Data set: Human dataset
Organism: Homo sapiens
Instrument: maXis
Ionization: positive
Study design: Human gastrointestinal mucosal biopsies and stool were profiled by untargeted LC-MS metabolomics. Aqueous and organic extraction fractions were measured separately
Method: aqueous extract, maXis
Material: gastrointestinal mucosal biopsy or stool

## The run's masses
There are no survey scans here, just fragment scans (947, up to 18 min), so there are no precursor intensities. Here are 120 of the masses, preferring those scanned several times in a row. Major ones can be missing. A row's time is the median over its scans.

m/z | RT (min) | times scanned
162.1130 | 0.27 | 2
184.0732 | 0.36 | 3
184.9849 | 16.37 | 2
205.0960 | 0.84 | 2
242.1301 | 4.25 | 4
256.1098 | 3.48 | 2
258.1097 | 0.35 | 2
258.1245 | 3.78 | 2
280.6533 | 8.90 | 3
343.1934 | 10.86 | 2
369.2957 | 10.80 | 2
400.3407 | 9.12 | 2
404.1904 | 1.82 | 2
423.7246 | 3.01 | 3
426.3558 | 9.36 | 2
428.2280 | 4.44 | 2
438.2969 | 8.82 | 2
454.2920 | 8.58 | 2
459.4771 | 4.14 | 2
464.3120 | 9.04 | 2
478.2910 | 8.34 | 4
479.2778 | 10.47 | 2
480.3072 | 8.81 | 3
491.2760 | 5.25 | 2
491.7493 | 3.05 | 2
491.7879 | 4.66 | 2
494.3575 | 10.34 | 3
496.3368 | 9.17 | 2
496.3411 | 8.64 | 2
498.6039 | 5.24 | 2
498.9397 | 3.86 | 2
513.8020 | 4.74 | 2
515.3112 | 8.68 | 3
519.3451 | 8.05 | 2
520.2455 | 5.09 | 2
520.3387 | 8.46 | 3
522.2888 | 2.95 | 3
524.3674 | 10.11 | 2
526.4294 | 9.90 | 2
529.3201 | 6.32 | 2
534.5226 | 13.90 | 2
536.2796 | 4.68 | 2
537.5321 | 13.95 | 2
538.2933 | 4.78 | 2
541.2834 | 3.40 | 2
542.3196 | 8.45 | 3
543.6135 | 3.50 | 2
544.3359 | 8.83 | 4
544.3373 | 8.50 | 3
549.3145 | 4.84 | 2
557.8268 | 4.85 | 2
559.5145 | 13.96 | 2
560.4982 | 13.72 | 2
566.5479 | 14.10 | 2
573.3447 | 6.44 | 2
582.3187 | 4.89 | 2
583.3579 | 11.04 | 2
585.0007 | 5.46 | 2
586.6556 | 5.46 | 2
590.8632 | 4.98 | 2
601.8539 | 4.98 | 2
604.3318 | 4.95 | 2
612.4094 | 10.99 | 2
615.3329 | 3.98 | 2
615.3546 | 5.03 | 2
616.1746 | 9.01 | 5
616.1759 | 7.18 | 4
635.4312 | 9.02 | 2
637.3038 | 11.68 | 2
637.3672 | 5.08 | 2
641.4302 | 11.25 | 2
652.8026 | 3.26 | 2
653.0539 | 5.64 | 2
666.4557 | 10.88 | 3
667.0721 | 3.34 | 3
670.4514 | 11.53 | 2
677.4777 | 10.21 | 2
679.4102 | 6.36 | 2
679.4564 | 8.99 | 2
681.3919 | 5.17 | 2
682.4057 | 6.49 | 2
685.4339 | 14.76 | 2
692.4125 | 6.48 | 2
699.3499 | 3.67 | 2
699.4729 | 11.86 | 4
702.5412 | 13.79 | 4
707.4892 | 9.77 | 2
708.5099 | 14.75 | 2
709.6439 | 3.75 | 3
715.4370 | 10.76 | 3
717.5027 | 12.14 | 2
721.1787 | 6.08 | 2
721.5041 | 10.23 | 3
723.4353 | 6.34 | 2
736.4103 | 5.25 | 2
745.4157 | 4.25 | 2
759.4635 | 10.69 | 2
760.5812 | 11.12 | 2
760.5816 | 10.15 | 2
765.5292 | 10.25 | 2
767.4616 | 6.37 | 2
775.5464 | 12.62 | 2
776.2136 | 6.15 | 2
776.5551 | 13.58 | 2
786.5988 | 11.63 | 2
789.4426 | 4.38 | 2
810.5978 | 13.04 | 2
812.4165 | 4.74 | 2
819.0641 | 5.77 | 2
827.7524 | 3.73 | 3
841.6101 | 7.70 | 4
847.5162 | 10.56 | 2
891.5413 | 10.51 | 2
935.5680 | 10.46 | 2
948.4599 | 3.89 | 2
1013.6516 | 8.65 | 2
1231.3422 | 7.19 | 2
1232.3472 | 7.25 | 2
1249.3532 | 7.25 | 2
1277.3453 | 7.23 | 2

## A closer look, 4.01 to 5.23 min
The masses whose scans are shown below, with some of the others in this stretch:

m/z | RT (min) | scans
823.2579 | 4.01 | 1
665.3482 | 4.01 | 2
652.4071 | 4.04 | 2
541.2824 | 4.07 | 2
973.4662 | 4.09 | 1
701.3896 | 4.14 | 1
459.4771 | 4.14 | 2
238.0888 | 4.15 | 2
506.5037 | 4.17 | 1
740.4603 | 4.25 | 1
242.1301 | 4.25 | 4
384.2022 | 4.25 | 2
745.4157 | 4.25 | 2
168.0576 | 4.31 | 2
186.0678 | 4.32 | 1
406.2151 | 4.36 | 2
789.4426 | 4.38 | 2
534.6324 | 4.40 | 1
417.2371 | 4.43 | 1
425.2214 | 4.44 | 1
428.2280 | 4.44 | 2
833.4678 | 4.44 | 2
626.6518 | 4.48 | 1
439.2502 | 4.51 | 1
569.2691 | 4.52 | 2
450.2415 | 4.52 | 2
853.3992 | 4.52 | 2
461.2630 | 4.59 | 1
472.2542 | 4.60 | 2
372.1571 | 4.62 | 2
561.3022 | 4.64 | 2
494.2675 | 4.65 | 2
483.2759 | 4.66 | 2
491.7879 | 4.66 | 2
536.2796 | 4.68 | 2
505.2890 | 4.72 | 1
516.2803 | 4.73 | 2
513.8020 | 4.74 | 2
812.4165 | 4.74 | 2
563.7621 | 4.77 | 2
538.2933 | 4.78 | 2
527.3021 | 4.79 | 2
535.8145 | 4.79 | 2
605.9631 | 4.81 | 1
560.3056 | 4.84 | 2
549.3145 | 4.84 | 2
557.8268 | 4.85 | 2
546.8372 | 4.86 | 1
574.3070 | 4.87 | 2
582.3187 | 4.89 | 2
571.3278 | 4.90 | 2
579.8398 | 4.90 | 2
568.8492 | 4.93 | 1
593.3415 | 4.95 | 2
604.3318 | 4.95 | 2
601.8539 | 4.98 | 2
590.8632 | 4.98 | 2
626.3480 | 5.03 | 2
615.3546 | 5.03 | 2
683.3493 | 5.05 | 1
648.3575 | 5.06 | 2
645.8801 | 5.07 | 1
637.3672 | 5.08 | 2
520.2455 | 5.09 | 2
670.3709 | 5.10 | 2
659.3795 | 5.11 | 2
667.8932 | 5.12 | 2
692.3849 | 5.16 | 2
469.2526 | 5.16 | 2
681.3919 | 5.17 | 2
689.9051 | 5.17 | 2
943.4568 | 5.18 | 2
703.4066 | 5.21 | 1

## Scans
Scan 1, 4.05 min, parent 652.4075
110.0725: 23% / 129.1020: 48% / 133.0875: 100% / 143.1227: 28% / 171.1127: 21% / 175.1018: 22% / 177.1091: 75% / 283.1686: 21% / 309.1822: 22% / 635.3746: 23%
Composition C28H62NO15+; not identified further. This scan alone may not settle the call. Much of the strong signal is not assigned to this ion.

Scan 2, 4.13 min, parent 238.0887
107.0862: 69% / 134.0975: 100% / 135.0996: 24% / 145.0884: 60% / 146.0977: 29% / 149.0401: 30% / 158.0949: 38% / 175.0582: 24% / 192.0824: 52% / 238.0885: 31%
C12H16NO2S+; most likely C12H15NO2S as [M+H]+. No structure assigned. (p = 0.95).
Candidates for C12H15NO2S [M+H]+, with the chance of each: 2-(3,4-dimethylphenyl)-1,3-thiazolidine-4-carboxylic acid, Cc1ccc(C2NC(C(=O)O)CS2)cc1C 16%; 2-(3,5-dimethylphenyl)-1,3-thiazolidine-4-carboxylic acid, Cc1cc(C)cc(C2NC(C(=O)O)CS2)c1 16%; something else 68%
Peak assignments: 107.0862 = C8H11+ (C4H5NO2S lost); 134.0975 = C9H12N+ (C3H4O2S lost); 146.0977 = C10H12N+ (C2H4O2S lost); 175.0582 = C11H11S+ (CH5NO2 lost); 238.0885 = C12H16NO2S+ (precursor)

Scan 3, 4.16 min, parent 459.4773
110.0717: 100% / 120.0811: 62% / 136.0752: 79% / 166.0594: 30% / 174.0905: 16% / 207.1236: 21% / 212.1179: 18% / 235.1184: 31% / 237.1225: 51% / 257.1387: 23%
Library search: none. No confident formula. Low-mass fragments fit 120.0811 C8H10N+.

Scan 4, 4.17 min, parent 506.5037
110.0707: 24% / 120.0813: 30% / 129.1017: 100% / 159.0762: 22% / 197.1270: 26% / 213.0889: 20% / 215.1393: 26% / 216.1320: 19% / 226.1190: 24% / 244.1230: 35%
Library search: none. No confident formula. Low-mass fragments fit 120.0813 C8H10N+.

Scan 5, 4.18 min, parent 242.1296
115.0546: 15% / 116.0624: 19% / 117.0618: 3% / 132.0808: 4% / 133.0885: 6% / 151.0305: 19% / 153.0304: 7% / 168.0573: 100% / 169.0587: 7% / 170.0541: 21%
Best structure, with high confidence: threo-Dihydrobupropion, CC(NC(C)(C)C)C(O)c1cccc(Cl)c1 (C13H20ClNO, [M+H]+). (p = 0.91).
Candidates for C13H20ClNO [M+H]+, with the chance of each: threo-Dihydrobupropion, CC(NC(C)(C)C)C(O)c1cccc(Cl)c1 91%; something else 9%
Peak assignments: 115.0546 = C9H7+; 168.0573 = C9H11ClN+ (C4H10O lost)

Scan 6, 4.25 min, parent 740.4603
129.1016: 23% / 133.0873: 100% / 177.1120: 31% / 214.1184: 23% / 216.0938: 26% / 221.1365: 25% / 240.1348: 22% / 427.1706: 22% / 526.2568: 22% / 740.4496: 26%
Best ion formula, uncertain: C32H70NO17+. This scan alone may not settle the call.

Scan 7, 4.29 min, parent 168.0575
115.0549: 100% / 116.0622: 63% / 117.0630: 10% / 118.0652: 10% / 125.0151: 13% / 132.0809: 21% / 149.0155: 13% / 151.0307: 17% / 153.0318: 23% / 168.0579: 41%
Composition C9H11ClN+; not identified further. May be an in-source fragment.

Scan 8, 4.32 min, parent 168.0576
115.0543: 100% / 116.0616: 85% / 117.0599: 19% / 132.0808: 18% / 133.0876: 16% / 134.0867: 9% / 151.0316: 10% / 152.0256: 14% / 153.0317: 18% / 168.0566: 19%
Composition C9H11ClN+; not identified further. May be an in-source fragment.

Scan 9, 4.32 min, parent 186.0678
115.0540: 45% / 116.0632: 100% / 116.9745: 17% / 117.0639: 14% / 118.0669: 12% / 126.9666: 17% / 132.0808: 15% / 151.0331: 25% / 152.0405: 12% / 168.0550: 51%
Composition C9H13ClNO+; not identified further. May be an in-source fragment.

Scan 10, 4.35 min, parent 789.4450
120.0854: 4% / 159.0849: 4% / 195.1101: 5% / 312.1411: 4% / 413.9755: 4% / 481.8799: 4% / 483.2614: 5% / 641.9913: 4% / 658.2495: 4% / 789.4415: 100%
Best ion formula, uncertain: C34H70NaO18+. Another ion of the same compound would help confirm this.

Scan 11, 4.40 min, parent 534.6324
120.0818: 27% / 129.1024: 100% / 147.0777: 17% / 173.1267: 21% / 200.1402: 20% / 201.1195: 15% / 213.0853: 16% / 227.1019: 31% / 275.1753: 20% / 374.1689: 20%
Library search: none. No confident formula. Low-mass fragments fit 120.0818 C8H10N+.

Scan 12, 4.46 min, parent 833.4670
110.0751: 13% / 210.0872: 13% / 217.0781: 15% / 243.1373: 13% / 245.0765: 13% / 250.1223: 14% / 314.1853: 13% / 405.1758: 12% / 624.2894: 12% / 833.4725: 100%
Best ion formula, uncertain: C36H74NaO19+. Another ion of the same compound would help confirm this.

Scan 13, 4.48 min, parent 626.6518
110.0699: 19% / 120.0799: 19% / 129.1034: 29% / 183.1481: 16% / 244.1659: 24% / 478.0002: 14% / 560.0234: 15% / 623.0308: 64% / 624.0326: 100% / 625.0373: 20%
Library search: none. No confident formula. Low-mass fragments fit 129.1034 C6H13N2O+.

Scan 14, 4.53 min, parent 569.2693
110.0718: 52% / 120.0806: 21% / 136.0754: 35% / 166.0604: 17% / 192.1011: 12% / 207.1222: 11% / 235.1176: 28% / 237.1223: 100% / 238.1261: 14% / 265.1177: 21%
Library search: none. No confident formula.

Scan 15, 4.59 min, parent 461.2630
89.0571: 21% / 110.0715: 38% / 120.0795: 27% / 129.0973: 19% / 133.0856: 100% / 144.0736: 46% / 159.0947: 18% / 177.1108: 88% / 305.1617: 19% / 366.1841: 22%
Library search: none. No confident formula.

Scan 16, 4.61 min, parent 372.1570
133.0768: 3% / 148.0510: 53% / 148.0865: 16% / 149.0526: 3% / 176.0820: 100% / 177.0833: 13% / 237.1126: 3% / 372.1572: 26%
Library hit: Trazodone; C19H22ClN5O; [M+H]+; O=c1n(CCCN2CCN(c3cccc(Cl)c3)CC2)nc2ccccn12.
Peak assignments: 148.0510 = C7H6N3O+ (*Cn1nc2ccccn2c1=O); 148.0865 = C8H10N3+; 176.0820 = C9H10N3O+ (*CCCn1nc2ccccn2c1=O); 237.1126 = C14H13N4+ (C5H10ClNO lost); 372.1572 = C19H23ClN5O+ (precursor)

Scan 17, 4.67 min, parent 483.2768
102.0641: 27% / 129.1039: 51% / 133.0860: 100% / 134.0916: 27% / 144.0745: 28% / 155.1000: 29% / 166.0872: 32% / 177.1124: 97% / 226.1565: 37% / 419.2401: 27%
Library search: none. No confident formula. Low-mass fragments fit 129.1039 C6H13N2O+.

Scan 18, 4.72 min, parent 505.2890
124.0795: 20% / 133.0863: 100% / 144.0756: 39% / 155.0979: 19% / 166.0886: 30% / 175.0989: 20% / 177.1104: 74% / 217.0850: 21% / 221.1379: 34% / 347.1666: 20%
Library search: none. No confident formula.

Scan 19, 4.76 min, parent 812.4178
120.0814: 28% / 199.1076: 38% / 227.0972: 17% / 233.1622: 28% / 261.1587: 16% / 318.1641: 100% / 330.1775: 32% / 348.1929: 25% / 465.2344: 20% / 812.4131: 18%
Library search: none. No confident formula. Low-mass fragments fit 120.0814 C8H10N+.

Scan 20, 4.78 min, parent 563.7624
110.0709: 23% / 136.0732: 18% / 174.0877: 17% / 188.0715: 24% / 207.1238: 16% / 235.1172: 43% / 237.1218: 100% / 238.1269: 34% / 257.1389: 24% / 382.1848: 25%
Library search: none. No confident formula.

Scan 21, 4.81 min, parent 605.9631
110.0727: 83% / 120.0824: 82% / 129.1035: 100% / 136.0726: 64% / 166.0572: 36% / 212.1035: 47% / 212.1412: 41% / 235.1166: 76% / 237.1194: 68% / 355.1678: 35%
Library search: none. No confident formula. Low-mass fragments fit 129.1035 C6H13N2O+.

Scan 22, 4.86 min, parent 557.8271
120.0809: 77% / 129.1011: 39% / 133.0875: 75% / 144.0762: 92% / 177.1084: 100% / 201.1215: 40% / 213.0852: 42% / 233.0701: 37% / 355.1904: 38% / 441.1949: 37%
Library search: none. No confident formula. Low-mass fragments fit 144.0762 C5H10N3O2+, 120.0809 C8H10N+.

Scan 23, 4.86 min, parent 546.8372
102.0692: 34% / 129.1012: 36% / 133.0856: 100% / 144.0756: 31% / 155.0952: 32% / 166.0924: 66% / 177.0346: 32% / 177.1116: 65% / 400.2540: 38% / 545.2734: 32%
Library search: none. No confident formula.

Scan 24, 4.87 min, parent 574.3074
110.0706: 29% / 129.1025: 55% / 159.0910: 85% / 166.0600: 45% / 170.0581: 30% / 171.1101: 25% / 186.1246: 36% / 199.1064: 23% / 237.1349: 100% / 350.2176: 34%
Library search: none. No confident formula.

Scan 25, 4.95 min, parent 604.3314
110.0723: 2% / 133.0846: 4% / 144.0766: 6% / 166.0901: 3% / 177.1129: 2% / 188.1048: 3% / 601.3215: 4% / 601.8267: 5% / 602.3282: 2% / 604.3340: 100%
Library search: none. No confident formula.

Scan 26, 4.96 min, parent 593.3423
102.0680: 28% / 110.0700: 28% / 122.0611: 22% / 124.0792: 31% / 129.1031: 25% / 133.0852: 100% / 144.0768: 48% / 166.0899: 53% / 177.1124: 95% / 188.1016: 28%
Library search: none. No confident formula. Low-mass fragments fit 122.0611 C7H8NO+.

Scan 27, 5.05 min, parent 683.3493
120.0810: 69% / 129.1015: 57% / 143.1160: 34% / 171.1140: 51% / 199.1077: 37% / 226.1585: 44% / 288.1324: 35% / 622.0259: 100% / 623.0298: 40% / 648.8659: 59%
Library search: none. No confident formula. Low-mass fragments fit 120.0810 C8H10N+.

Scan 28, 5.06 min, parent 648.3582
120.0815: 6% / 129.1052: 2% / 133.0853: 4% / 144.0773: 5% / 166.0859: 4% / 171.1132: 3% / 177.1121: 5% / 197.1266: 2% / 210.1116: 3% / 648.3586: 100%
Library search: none. No confident formula. Low-mass fragments fit 120.0815 C8H10N+.

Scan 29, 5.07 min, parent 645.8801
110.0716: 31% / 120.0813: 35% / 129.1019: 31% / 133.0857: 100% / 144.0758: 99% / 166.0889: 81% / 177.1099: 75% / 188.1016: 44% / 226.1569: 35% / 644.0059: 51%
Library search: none. No confident formula. Low-mass fragments fit 144.0758 C5H10N3O2+, 120.0813 C8H10N+.

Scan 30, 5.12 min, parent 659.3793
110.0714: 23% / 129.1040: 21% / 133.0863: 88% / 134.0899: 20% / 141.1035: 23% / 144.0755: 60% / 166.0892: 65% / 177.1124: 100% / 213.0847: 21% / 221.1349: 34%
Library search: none. No confident formula. Low-mass fragments fit 141.1035 C7H13N2O+.

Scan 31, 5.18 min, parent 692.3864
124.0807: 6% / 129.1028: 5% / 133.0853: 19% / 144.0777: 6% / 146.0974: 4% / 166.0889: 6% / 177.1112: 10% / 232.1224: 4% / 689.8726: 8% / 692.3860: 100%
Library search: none. No confident formula. Low-mass fragments fit 146.0974 C10H12N+.

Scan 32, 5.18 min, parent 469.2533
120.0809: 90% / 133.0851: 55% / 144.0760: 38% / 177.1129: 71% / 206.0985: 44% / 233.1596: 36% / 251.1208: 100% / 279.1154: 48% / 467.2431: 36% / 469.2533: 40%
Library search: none. No confident formula. Low-mass fragments fit 144.0760 C5H10N3O2+, 120.0809 C8H10N+.

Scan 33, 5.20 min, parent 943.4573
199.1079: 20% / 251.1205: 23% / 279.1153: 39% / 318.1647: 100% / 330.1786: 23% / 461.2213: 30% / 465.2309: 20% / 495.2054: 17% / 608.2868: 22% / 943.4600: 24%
Best ion formula, uncertain: C45H67N8O12S+. (p = 0.62)

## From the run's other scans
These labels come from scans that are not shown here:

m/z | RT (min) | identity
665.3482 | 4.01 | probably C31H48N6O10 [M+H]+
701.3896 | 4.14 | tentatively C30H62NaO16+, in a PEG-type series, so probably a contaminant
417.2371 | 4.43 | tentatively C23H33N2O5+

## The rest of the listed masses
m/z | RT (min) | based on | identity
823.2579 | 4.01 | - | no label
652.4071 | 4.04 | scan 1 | probably C28H62NO15+ (the spectrum may be mixed)
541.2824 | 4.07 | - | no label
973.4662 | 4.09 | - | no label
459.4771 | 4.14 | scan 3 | no label
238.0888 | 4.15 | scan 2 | probably C12H15NO2S [M+H]+
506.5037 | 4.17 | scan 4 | no label
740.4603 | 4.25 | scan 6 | tentatively C32H70NO17+
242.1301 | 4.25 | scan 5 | threo-Dihydrobupropion, C13H20ClNO [M+H]+
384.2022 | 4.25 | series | likely a PEG-type polymer or detergent, in a series with steps of C2H4O
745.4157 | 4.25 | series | likely a PEG-type polymer or detergent, in a series with steps of C2H4O
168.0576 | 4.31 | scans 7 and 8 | probably C9H11ClN+
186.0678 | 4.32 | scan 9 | probably C9H13ClNO+
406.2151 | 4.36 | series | likely a PEG-type polymer or detergent, in a series with steps of C2H4O
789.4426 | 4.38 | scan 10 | tentatively C34H70NaO18+, in a PEG-type series, so probably a contaminant
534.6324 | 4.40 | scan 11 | no label
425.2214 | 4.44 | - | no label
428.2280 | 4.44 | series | likely a PEG-type polymer or detergent, in a series with steps of C2H4O
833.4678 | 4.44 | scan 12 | tentatively C36H74NaO19+, in a PEG-type series, so probably a contaminant
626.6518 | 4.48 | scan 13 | no label
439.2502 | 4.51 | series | likely a PEG-type polymer or detergent, in a series with steps of C2H4O
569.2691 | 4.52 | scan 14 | no label
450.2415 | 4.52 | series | likely a PEG-type polymer or detergent, in a series with steps of C2H4O
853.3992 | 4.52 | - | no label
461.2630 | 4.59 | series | likely a PEG-type polymer or detergent, in a series with steps of C2H4O
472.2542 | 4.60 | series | likely a PEG-type polymer or detergent, in a series with steps of C2H4O
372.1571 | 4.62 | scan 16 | putatively Trazodone, C19H22ClN5O [M+H]+
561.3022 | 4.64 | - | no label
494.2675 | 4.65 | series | likely a PEG-type polymer or detergent, in a series with steps of C2H4O
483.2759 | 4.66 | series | likely a PEG-type polymer or detergent, in a series with steps of C2H4O
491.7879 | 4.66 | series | likely a PEG-type polymer or detergent, in a series with steps of C2H4O
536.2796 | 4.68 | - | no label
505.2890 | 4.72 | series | likely a PEG-type polymer or detergent, in a series with steps of C2H4O
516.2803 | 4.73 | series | likely a PEG-type polymer or detergent, in a series with steps of C2H4O
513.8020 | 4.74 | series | likely a PEG-type polymer or detergent, in a series with steps of C2H4O
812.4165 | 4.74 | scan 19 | no label
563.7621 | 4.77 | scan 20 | no label
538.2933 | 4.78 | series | likely a PEG-type polymer or detergent, in a series with steps of C2H4O
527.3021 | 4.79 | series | likely a PEG-type polymer or detergent, in a series with steps of C2H4O
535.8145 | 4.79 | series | likely a PEG-type polymer or detergent, in a series with steps of C2H4O
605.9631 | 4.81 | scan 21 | no label
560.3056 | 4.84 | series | likely a PEG-type polymer or detergent, in a series with steps of C2H4O
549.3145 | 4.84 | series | likely a PEG-type polymer or detergent, in a series with steps of C2H4O
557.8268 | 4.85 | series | likely a PEG-type polymer or detergent, in a series with steps of C2H4O
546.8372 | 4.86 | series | likely a PEG-type polymer or detergent, in a series with steps of C2H4O
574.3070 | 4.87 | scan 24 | no label
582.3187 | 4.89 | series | likely a PEG-type polymer or detergent, in a series with steps of C2H4O
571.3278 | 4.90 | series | likely a PEG-type polymer or detergent, in a series with steps of C2H4O
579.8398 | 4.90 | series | likely a PEG-type polymer or detergent, in a series with steps of C2H4O
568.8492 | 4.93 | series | likely a PEG-type polymer or detergent, in a series with steps of C2H4O
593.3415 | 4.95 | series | likely a PEG-type polymer or detergent, in a series with steps of C2H4O
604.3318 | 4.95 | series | likely a PEG-type polymer or detergent, in a series with steps of C2H4O
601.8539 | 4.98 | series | likely a PEG-type polymer or detergent, in a series with steps of C2H4O
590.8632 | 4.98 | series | likely a PEG-type polymer or detergent, in a series with steps of C2H4O
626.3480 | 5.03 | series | likely a PEG-type polymer or detergent, in a series with steps of C2H4O
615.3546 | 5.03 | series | likely a PEG-type polymer or detergent, in a series with steps of C2H4O
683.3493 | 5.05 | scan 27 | no label
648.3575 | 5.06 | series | likely a PEG-type polymer or detergent, in a series with steps of C2H4O
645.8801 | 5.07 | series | likely a PEG-type polymer or detergent, in a series with steps of C2H4O
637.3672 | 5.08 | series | likely a PEG-type polymer or detergent, in a series with steps of C2H4O
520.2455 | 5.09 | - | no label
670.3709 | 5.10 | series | likely a PEG-type polymer or detergent, in a series with steps of C2H4O
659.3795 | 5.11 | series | likely a PEG-type polymer or detergent, in a series with steps of C2H4O
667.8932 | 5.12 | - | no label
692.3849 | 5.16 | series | likely a PEG-type polymer or detergent, in a series with steps of C2H4O
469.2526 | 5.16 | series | likely a PEG-type polymer or detergent, in a series with steps of C2H4O
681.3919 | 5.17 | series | likely a PEG-type polymer or detergent, in a series with steps of C2H4O
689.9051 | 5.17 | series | likely a PEG-type polymer or detergent, in a series with steps of C2H4O
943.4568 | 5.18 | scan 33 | tentatively C45H67N8O12S+
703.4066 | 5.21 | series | likely a PEG-type polymer or detergent, in a series with steps of C2H4O